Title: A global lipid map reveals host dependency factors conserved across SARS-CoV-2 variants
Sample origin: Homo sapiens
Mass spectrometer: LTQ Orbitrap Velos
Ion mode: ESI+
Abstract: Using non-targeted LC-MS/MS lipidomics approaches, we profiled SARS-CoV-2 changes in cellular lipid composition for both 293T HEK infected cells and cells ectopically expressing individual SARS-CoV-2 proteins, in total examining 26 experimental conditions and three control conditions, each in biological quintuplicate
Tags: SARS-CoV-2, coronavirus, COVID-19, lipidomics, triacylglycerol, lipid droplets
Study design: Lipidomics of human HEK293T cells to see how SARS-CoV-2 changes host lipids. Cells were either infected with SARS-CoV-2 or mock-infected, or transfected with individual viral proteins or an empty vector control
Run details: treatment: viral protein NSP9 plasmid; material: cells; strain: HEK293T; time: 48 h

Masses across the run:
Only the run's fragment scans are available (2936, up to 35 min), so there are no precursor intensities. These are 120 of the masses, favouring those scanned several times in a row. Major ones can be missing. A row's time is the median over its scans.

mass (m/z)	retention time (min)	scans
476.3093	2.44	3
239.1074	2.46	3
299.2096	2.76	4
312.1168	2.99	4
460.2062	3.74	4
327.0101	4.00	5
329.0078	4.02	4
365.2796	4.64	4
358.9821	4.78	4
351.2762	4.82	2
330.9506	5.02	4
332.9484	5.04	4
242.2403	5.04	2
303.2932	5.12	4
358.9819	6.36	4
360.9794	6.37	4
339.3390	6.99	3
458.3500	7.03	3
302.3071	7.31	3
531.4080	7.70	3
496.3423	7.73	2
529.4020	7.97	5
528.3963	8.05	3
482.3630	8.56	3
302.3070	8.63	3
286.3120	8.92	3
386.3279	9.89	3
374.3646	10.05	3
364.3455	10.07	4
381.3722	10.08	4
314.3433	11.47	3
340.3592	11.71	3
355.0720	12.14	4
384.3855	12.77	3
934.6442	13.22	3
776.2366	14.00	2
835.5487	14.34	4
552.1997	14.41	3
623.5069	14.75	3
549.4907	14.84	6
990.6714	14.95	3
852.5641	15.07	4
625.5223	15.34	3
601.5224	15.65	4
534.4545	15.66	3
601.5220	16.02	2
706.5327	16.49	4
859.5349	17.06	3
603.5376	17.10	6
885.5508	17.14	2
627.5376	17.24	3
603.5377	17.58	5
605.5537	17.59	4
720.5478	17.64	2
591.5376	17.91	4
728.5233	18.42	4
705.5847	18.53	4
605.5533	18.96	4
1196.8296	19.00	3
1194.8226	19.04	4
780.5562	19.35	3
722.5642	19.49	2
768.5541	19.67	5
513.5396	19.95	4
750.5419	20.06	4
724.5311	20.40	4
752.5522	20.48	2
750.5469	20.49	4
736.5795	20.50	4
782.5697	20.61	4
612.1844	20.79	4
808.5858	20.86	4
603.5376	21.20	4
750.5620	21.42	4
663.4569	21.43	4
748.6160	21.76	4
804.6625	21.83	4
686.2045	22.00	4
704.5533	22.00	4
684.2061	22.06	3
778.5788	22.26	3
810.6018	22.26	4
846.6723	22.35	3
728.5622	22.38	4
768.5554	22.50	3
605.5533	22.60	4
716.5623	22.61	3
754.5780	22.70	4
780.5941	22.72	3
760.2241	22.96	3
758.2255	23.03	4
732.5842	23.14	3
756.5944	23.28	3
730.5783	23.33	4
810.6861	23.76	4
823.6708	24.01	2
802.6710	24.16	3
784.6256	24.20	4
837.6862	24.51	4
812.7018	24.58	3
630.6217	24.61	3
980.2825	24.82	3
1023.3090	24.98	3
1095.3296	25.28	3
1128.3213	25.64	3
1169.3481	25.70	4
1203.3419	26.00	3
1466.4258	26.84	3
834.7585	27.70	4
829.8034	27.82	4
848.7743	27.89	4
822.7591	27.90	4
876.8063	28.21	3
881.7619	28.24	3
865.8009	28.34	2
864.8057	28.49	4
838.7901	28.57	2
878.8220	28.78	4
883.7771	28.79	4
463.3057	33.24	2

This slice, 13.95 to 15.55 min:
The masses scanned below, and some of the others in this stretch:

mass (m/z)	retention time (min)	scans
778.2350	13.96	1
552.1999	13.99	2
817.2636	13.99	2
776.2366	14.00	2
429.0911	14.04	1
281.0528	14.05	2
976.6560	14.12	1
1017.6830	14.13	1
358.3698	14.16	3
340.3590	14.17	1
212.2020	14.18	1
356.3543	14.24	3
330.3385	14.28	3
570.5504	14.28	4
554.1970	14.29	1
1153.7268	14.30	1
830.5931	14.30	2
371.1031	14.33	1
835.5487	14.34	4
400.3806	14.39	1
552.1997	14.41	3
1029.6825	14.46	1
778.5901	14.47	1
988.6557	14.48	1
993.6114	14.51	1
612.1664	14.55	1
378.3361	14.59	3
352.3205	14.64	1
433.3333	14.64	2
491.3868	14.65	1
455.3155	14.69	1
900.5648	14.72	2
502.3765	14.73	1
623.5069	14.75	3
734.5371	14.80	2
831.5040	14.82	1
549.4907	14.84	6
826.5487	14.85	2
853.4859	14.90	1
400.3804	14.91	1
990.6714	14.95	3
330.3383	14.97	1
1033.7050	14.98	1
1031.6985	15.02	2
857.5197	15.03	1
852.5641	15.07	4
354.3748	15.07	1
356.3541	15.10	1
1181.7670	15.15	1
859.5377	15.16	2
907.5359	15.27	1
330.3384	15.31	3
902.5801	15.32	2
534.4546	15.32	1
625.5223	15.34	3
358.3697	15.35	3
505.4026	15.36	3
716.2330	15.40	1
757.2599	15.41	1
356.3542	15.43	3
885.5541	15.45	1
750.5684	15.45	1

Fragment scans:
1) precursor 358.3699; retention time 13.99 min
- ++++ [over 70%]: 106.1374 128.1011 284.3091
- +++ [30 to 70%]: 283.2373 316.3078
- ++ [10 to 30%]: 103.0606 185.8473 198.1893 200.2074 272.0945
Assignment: Ion formula C22H48NO2+; adduct and structure open.

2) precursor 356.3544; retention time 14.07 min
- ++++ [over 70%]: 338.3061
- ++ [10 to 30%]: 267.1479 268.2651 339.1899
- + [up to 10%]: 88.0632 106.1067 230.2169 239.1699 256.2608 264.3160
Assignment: Best ion formula, uncertain: C22H46NO2+. Much of the strong signal is not assigned to this ion.

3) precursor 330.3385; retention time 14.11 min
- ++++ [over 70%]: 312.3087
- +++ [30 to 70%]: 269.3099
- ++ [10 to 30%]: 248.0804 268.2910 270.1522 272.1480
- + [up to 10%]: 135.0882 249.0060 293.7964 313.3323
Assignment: Best ion formula, uncertain: C20H44NO2+. Much of the strong signal is not assigned to this ion.

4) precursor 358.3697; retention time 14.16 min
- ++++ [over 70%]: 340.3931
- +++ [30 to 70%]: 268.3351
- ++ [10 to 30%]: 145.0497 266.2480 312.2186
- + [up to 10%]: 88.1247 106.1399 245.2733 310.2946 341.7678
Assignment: Best ion formula, uncertain: C22H48NO2+.

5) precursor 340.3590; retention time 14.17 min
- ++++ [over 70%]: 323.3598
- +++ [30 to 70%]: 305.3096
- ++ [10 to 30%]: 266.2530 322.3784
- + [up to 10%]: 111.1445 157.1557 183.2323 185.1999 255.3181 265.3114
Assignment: Best ion formula, uncertain: C22H46NO+. Another ion of the same compound would help confirm this. Much of the strong signal is not assigned to this ion.

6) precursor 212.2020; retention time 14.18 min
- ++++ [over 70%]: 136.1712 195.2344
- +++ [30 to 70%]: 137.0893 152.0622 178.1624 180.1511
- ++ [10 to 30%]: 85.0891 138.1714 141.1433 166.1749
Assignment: Best ion formula, uncertain: C13H26NO+. Much of the strong signal is not assigned to this ion.

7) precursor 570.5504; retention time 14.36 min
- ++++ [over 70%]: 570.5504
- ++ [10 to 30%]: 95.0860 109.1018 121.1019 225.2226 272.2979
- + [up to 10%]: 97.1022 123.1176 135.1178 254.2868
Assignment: Fragments with one fitting formula: 135.1178 C10H15+, 123.1176 C9H15+, 121.1019 C9H13+, 109.1018 C8H13+, 97.1022 C7H13+, 95.0860 C7H11+. No confident formula. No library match.

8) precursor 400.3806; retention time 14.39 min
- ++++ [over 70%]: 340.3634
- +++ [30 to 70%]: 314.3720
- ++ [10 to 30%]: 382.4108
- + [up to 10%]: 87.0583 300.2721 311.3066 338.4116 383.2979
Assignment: Best ion formula, uncertain: C24H50NO3+. A better scan would help confirm this. Much of the strong signal is not assigned to this ion.

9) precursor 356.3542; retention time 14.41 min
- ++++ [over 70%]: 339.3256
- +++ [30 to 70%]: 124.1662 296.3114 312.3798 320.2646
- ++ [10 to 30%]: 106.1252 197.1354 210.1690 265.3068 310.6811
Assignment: Ion formula C22H46NO2+; adduct and structure open. Much of the strong signal is not assigned to this ion.

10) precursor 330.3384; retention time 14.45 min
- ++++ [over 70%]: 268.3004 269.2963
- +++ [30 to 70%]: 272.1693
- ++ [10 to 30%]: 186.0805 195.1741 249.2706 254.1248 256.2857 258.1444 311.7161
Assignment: Ion formula C20H44NO2+; adduct and structure open. Much of the strong signal is not assigned to this ion.

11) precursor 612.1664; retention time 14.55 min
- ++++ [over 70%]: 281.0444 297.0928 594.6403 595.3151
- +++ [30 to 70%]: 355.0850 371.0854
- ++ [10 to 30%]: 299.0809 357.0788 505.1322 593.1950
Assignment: Likely siloxane background ion. A better scan would help confirm this.

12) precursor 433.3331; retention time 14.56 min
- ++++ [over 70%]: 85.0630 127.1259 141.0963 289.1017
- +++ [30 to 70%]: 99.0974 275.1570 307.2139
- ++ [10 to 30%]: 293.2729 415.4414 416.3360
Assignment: Best ion formula, uncertain: C27H45O4+. A better scan would help confirm this. Much of the strong signal is not assigned to this ion.

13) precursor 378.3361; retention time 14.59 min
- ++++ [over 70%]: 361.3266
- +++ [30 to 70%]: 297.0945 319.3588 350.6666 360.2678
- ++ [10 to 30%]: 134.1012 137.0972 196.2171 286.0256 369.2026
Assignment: Best ion formula, uncertain: C22H45NNaO2+. Another ion of the same compound would help confirm this. Much of the strong signal is not assigned to this ion.

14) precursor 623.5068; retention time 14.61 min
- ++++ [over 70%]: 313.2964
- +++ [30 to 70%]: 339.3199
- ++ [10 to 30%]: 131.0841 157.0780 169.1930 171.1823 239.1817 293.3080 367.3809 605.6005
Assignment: Ion formula C41H67O4+; adduct and structure open. A better scan would help confirm this. Much of the strong signal is not assigned to this ion.

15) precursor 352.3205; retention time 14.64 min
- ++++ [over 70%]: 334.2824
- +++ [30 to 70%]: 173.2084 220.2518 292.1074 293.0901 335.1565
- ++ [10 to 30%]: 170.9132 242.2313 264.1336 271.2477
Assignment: Ion formula C20H43NNaO2+; adduct and structure open. Another ion of the same compound would help confirm this. Much of the strong signal is not assigned to this ion.

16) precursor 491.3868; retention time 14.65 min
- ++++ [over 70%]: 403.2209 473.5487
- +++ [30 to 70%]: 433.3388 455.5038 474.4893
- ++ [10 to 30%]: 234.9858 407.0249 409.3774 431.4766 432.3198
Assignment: Best ion formula, uncertain: C29H51N2O4+. A better scan would help confirm this. Much of the strong signal is not assigned to this ion.

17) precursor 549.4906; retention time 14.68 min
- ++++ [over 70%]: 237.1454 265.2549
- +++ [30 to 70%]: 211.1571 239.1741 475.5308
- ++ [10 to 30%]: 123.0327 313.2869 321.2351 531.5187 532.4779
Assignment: Best ion formula, uncertain: C35H65O4+. Much of the strong signal is not assigned to this ion.

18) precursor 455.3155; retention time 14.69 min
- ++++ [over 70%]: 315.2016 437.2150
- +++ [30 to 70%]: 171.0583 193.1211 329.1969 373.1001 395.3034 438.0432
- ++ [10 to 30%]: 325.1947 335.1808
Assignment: Best ion formula, uncertain: C27H44NaO4+. Another ion of the same compound would help confirm this. Much of the strong signal is not assigned to this ion.

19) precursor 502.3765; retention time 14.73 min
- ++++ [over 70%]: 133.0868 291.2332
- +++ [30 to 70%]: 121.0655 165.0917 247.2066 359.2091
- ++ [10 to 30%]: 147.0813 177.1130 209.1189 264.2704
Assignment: Tentatively CCCCCCCCCc1ccc(OCCOCCOCCOCCOCCOCCO)cc1 or a related isomer (C27H48O7, [M+NH4]+). Likely class: Benzene and substituted derivatives.
Peaks:
- 359.2091 C18H31O7+
- 264.2704 C18H34N+
- 247.2066 C17H27O+
- 209.1189 C12H17O3+
- 165.0917 C10H13O2+
- 147.0813 C10H11O+
- 121.0655 C8H9O+
Structure candidates for C27H48O7 [M+NH4]+, most likely first:
- CCCCCCCCCc1ccc(OCCOCCOCCOCCOCCOCCO)cc1 (0.37)
- CCCCCCC(C)(C)c1ccc(OCCOCCOCCOCCOCCOCCO)cc1 (0.29)
- CCC(C)CCC(CC)c1ccc(OCCOCCOCCOCCOCCOCCO)cc1 (0.04)
- other (0.30)

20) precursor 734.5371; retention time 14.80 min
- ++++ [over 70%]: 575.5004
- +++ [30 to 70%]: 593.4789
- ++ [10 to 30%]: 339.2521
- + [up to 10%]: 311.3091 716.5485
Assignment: Best ion formula, uncertain: C39H77NO9P+.

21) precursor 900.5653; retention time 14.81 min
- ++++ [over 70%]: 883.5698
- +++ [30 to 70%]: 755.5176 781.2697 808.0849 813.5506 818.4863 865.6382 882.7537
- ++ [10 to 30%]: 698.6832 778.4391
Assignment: Best ion formula, uncertain: C47H83NO13P+. Another ion of the same compound would help confirm this. Much of the strong signal is not assigned to this ion.

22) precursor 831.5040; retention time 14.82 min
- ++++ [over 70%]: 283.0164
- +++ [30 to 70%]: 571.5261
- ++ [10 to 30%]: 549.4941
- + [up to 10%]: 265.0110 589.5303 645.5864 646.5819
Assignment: Ion formula C41H77NaO13P+; adduct and structure open. A better scan would help confirm this.

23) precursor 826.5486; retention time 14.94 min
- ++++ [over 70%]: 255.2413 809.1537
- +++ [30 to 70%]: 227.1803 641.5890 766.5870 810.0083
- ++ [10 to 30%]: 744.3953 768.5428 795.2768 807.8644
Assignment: Best ion formula, uncertain: C41H81NO13P+. Another ion of the same compound would help confirm this. Much of the strong signal is not assigned to this ion.

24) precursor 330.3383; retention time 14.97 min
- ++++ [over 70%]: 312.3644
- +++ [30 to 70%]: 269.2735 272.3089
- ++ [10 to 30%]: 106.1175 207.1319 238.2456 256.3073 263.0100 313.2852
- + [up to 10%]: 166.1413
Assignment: Best ion formula, uncertain: C20H44NO2+. Much of the strong signal is not assigned to this ion.

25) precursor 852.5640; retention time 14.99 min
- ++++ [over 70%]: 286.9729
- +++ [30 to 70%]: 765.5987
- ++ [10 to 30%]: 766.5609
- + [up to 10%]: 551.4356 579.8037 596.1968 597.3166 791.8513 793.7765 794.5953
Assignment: Best ion formula, uncertain: C43H83NO13P+. Another ion of the same compound would help confirm this.

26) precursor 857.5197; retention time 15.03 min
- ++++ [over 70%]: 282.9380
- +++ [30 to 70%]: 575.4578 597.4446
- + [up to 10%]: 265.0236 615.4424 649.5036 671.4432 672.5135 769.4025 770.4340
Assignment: Best ion formula, uncertain: C43H79NaO13P+. A better scan would help confirm this. Much of the strong signal is not assigned to this ion.

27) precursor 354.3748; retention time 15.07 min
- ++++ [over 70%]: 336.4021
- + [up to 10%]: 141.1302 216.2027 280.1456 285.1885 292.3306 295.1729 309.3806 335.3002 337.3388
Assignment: Best ion formula, uncertain: C23H48NO+. A better scan would help confirm this. Much of the strong signal is not assigned to this ion.

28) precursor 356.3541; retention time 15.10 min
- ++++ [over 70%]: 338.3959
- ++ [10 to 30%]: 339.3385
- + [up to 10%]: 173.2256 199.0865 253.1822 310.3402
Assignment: Ion formula C22H46NO2+; adduct and structure open. Much of the strong signal is not assigned to this ion.

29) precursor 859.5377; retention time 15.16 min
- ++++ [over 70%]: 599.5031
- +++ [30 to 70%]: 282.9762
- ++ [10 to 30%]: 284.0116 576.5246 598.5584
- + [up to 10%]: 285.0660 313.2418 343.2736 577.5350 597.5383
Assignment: Best ion formula, uncertain: C45H80O13P+.

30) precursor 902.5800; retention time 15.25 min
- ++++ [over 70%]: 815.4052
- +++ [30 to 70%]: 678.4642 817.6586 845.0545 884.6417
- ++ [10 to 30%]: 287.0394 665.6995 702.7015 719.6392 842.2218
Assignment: Best ion formula, uncertain: C47H85NO13P+. Much of the strong signal is not assigned to this ion.

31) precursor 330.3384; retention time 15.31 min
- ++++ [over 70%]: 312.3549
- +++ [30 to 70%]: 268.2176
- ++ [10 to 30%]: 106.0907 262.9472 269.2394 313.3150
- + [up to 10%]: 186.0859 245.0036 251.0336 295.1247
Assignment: Best ion formula, uncertain: C20H44NO2+. Much of the strong signal is not assigned to this ion.

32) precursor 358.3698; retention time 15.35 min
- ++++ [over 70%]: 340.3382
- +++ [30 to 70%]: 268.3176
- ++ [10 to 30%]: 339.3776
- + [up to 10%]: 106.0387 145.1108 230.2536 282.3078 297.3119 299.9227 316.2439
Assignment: Best ion formula, uncertain: C22H48NO2+.

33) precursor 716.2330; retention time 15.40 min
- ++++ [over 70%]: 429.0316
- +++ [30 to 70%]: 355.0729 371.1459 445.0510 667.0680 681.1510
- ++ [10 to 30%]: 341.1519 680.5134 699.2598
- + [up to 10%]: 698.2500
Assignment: Likely siloxane background ion. A better scan would help confirm this.

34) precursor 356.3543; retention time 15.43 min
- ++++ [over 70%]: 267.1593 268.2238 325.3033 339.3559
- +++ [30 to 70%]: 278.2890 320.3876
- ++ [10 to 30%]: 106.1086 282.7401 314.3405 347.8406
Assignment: Best ion formula, uncertain: C22H46NO2+. Much of the strong signal is not assigned to this ion.

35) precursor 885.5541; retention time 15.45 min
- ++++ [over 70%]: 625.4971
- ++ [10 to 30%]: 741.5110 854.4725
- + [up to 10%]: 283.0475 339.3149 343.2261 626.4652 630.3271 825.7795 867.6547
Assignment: Best ion formula, uncertain: C47H82O13P+. A better scan would help confirm this.

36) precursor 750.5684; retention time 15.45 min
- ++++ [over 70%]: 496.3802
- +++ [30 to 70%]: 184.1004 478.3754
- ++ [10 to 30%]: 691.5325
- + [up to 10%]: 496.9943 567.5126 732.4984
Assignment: Ion C40H81NO9P+, likely [M+H]+ of C40H80NO9P; structure open. Likely class: Glycerophospholipids. A better scan would help confirm this.
Peaks:
- 691.5325 C38H76O8P+
- 496.3802 C25H55NO6P+

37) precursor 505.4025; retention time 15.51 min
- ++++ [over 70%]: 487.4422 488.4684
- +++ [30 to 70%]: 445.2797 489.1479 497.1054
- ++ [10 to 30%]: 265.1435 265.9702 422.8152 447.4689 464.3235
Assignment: Best ion formula, uncertain: C30H53N2O4+. A better scan would help confirm this. Much of the strong signal is not assigned to this ion.

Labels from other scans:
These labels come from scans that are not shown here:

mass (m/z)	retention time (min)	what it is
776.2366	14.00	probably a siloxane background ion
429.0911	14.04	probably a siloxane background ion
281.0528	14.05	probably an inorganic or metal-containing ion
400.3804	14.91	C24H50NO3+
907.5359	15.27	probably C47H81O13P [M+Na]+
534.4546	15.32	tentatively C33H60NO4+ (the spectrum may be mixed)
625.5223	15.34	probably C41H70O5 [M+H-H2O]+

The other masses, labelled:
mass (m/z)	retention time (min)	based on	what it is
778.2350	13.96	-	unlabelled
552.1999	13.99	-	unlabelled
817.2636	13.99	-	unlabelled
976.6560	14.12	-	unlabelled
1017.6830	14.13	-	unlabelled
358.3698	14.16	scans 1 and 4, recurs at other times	probably C22H48NO2+ (perhaps background, or a peak's tail)
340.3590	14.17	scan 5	tentatively C22H46NO+ (the spectrum may be mixed)
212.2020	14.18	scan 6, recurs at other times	tentatively C13H26NO+ (the spectrum may be mixed) (perhaps background, or a peak's tail)
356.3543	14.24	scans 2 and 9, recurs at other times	tentatively C22H46NO2+ (the spectrum may be mixed) (perhaps background, or a peak's tail)
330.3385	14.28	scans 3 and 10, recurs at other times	tentatively C20H44NO2+ (the spectrum may be mixed) (perhaps background, or a peak's tail)
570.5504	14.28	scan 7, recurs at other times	unlabelled (perhaps background, or a peak's tail)
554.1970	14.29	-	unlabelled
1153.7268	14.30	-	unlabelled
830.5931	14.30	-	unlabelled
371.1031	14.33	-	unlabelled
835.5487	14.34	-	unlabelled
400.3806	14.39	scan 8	tentatively C24H50NO3+ (the spectrum may be mixed)
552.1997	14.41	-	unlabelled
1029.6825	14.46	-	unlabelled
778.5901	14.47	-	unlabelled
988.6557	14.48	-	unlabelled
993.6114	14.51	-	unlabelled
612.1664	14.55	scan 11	probably a siloxane background ion
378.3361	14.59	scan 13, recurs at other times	tentatively C22H45NNaO2+ (the spectrum may be mixed) (perhaps background, or a peak's tail)
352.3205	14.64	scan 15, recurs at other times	probably C20H43NNaO2+ (the spectrum may be mixed) (perhaps background, or a peak's tail)
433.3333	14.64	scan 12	tentatively C27H45O4+ (the spectrum may be mixed)
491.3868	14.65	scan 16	tentatively C29H51N2O4+ (the spectrum may be mixed)
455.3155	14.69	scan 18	tentatively C27H44NaO4+ (the spectrum may be mixed)
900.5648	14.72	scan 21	tentatively C47H83NO13P+ (the spectrum may be mixed)
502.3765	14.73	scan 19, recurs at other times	tentatively CCCCCCCCCc1ccc(OCCOCCOCCOCCOCCOCCO)cc1 or an isomer, C27H48O7 [M+NH4]+, usually a lab contaminant (perhaps background, or a peak's tail)
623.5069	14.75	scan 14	probably C41H67O4+ (the spectrum may be mixed)
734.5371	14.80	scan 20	tentatively C39H77NO9P+
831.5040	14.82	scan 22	probably C41H77NaO13P+
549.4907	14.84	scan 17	tentatively C35H65O4+ (the spectrum may be mixed)
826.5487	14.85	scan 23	tentatively C41H81NO13P+ (the spectrum may be mixed)
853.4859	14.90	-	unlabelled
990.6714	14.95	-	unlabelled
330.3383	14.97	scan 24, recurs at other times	tentatively C20H44NO2+ (the spectrum may be mixed) (perhaps background, or a peak's tail)
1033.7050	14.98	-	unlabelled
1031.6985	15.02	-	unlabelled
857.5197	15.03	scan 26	tentatively C43H79NaO13P+ (the spectrum may be mixed)
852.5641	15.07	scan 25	tentatively C43H83NO13P+
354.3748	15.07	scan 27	tentatively C23H48NO+ (the spectrum may be mixed)
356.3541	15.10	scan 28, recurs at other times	probably C22H46NO2+ (the spectrum may be mixed) (perhaps background, or a peak's tail)
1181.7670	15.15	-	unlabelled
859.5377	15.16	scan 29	tentatively C45H80O13P+
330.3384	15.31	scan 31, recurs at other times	tentatively C20H44NO2+ (the spectrum may be mixed) (perhaps background, or a peak's tail)
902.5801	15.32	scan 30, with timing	probably [M+NH4]+ of the molecule that gives 907.5359 (C47H81O13P)
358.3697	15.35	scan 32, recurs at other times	tentatively C22H48NO2+ (perhaps background, or a peak's tail)
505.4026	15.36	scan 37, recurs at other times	tentatively C30H53N2O4+ (the spectrum may be mixed) (perhaps background, or a peak's tail)
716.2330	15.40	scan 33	probably a siloxane background ion
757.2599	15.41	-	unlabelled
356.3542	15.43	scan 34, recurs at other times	tentatively C22H46NO2+ (the spectrum may be mixed) (perhaps background, or a peak's tail)
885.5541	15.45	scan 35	tentatively C47H82O13P+
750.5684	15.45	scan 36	probably C40H80NO9P [M+H]+

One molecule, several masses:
- At 15.27 min, 2 masses probably come from one molecule, C47H81O13P: 907.5359 [M+Na]+ and 902.5801 [M+NH4]+.